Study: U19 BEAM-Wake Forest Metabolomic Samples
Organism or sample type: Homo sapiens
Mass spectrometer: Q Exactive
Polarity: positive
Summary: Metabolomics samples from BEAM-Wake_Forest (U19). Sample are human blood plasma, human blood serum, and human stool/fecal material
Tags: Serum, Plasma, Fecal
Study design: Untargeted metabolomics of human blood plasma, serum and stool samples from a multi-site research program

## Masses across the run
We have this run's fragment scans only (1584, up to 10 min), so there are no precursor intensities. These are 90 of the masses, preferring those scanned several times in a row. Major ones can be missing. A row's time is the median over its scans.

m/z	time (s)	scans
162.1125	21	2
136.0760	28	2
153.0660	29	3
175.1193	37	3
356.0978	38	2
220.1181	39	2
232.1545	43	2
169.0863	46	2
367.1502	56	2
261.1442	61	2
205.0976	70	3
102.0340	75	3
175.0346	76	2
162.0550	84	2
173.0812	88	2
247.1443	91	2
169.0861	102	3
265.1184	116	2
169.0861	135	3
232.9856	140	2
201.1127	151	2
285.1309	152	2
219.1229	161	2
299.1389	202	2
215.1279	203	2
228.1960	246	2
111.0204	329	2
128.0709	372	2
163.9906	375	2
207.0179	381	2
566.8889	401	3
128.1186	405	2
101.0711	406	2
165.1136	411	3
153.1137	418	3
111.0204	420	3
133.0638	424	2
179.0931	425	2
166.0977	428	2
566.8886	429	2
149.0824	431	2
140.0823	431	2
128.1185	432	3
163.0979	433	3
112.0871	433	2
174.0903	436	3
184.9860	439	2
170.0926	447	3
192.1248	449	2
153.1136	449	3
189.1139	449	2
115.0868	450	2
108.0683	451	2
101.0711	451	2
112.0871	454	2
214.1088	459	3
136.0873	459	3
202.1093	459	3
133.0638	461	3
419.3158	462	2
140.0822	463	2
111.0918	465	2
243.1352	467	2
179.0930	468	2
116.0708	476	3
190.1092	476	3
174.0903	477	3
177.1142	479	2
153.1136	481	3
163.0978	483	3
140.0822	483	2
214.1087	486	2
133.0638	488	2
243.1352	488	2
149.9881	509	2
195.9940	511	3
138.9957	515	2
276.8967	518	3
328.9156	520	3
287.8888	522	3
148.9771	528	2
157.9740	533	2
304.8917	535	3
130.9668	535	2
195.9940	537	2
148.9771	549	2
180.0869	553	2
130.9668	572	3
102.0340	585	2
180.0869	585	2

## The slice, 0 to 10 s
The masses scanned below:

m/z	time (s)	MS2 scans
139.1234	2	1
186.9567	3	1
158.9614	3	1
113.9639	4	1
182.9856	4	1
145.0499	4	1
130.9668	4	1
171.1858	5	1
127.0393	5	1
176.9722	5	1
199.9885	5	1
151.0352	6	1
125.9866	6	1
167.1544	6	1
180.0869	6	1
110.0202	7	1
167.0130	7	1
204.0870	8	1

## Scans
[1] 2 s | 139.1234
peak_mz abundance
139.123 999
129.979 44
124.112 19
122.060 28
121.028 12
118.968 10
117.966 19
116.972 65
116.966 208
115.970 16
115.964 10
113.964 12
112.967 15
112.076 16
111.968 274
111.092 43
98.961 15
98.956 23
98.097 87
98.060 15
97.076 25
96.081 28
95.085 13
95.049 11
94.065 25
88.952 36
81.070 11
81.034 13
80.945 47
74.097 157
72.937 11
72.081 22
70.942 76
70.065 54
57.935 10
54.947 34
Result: Ion formula probably C8H15N2+. The call may need more than this one scan.

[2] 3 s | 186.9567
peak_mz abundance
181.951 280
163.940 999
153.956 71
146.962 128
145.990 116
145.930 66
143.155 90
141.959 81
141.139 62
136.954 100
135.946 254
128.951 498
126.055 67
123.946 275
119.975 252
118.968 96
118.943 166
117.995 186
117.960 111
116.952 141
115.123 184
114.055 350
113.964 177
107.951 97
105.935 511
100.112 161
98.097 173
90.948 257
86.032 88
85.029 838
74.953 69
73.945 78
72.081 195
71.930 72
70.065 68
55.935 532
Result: Likely inorganic or metal-containing ion.

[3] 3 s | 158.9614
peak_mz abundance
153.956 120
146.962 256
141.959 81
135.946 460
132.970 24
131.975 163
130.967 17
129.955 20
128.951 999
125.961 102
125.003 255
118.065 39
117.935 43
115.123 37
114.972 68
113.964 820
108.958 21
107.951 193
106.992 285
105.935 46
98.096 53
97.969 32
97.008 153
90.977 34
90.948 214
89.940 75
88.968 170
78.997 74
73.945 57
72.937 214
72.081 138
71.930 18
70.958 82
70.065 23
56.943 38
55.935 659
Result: Likely salt cluster ion.

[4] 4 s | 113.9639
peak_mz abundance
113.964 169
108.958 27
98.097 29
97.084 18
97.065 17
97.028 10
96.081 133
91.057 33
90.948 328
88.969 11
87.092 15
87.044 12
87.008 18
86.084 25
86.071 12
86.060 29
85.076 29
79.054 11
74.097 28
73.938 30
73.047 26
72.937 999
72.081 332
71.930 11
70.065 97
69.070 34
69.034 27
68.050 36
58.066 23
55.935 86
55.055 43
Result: Likely iron adduct ion: FeC2H4NO+. This scan alone may not settle the call.

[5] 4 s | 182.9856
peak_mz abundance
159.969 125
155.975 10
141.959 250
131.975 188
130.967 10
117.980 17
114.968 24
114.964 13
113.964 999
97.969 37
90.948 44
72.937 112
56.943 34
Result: Likely inorganic or metal-containing ion.

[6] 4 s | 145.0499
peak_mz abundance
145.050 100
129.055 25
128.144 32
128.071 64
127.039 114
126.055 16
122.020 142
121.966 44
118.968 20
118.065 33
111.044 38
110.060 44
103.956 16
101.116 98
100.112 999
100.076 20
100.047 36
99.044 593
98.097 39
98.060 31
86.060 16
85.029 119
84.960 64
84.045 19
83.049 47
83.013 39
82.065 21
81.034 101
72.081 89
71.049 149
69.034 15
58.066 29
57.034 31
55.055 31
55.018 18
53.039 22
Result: Ion formula C6H9O4+; adduct and structure open.

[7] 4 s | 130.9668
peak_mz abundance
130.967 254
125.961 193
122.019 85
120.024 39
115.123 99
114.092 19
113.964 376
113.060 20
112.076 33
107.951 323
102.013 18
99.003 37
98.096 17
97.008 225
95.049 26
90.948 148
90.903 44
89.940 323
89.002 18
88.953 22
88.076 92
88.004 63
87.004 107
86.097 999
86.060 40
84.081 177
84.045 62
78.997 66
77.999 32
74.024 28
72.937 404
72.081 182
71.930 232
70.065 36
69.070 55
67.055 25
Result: Likely iron adduct ion: FeC2H5NO2+.

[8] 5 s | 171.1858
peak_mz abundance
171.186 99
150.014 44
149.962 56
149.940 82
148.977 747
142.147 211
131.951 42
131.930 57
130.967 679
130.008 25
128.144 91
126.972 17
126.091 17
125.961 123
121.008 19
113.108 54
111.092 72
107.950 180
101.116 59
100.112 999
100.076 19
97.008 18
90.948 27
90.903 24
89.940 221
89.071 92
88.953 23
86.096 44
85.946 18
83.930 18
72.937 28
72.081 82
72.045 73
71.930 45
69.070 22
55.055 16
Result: Ion formula C10H23N2+; adduct and structure open. This scan alone may not settle the call. Much of the strong signal is not assigned to this ion.

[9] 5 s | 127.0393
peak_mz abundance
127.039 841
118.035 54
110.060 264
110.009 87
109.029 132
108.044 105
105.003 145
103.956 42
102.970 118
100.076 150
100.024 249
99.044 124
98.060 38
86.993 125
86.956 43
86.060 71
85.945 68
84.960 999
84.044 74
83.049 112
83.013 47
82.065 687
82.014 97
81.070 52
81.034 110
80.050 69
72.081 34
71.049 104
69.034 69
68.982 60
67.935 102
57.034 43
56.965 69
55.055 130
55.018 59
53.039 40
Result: Ion formula C6H7O3+; adduct and structure open. This scan alone may not settle the call. Much of the strong signal is not assigned to this ion.

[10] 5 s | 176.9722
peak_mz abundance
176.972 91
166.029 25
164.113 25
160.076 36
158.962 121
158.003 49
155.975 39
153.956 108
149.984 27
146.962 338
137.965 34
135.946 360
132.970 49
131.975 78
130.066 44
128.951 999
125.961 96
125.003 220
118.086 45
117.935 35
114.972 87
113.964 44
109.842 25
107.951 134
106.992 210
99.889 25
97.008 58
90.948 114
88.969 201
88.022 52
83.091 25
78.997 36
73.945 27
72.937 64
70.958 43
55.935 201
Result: Likely inorganic or metal-containing ion.

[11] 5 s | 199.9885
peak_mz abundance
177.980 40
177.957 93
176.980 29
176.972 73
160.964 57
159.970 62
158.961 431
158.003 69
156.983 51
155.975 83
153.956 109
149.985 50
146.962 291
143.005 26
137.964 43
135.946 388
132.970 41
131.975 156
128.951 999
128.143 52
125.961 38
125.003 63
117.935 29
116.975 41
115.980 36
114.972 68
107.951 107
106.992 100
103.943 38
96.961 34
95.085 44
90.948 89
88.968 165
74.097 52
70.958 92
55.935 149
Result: Likely inorganic or metal-containing ion.

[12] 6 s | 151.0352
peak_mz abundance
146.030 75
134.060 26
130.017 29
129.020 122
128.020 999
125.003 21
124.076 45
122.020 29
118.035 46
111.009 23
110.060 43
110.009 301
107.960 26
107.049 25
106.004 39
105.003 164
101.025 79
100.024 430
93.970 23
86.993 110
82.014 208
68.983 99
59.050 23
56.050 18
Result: Likely magnesium adduct ion: MgC5H7N2O2+.

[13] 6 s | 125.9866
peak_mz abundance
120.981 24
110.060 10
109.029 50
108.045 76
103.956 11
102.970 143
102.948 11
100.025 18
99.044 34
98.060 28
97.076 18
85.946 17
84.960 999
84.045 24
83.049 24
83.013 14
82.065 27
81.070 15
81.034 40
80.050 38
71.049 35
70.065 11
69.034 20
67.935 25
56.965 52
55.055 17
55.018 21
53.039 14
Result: Likely calcium adduct ion: CaC3H4NO2+.

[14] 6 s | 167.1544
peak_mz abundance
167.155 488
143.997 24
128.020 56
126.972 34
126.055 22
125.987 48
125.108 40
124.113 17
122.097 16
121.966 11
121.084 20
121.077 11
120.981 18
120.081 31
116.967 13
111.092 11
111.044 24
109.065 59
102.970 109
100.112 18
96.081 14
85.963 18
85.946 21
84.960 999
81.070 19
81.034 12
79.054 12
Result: Ion formula probably C10H19N2+. The call may need more than this one scan. Much of the strong signal is not assigned to this ion.

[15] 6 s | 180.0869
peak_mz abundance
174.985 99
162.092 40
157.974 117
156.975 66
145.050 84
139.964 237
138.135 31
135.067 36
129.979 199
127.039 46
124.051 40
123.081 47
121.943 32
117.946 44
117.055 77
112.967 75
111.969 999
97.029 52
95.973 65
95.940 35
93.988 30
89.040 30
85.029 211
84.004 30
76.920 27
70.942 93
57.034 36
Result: Ion formula probably C6H14NO5+. Much of the strong signal is not assigned to this ion.

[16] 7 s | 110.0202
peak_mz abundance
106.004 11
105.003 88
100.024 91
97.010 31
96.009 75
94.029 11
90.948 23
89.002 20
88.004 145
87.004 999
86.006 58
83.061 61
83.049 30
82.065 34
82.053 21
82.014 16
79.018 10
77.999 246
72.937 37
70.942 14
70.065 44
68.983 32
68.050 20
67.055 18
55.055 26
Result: Likely inorganic or metal-containing ion.

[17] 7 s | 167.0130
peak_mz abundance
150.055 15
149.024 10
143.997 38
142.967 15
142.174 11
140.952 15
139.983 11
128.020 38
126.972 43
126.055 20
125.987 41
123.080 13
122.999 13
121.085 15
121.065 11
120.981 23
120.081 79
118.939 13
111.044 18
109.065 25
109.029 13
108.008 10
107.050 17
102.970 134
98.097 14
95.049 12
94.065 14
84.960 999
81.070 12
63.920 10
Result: Likely inorganic or metal-containing ion.

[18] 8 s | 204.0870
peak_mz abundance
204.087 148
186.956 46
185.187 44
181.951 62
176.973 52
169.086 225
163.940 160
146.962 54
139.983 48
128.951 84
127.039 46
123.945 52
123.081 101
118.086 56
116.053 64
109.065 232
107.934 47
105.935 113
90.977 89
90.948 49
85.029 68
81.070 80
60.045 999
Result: Ion formula C8H14NO5+; adduct and structure open. This scan alone may not settle the call.
Assigned peaks:
- 60.045 = C2H6NO+
- 81.070 = C6H9+
- 85.029 = C4H5O2+
- 109.065 = C7H9O+
- 118.086 = C5H12NO2+
- 127.039 = C6H7O3+
- 204.087 = C8H14NO5+ precursor

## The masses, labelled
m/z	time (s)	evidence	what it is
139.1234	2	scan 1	tentatively C8H15N2+
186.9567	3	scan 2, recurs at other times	probably an inorganic or metal-containing ion (perhaps background, or a peak's tail)
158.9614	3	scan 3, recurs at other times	probably a salt cluster ion (perhaps background, or a peak's tail)
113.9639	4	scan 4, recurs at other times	probably an iron adduct ion (perhaps background, or a peak's tail)
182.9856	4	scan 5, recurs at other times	probably an inorganic or metal-containing ion (perhaps background, or a peak's tail)
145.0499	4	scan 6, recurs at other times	probably C6H9O4+ (perhaps background, or a peak's tail)
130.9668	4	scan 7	probably an iron adduct ion
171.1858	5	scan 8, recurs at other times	probably C10H23N2+ (the spectrum may be mixed) (perhaps background, or a peak's tail)
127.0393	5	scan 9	probably C6H7O3+ (the spectrum may be mixed)
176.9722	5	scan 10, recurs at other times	probably an inorganic or metal-containing ion (perhaps background, or a peak's tail)
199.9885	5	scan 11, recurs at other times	probably an inorganic or metal-containing ion (perhaps background, or a peak's tail)
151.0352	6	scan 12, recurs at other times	probably a magnesium adduct ion (perhaps background, or a peak's tail)
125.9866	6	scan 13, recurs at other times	probably a calcium adduct ion (perhaps background, or a peak's tail)
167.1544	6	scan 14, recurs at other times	tentatively C10H19N2+ (the spectrum may be mixed) (perhaps background, or a peak's tail)
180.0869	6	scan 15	tentatively C6H14NO5+ (the spectrum may be mixed)
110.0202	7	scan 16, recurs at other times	probably an inorganic or metal-containing ion (perhaps background, or a peak's tail)
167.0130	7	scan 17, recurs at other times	probably an inorganic or metal-containing ion (perhaps background, or a peak's tail)
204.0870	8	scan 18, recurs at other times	probably C8H14NO5+ (perhaps background, or a peak's tail)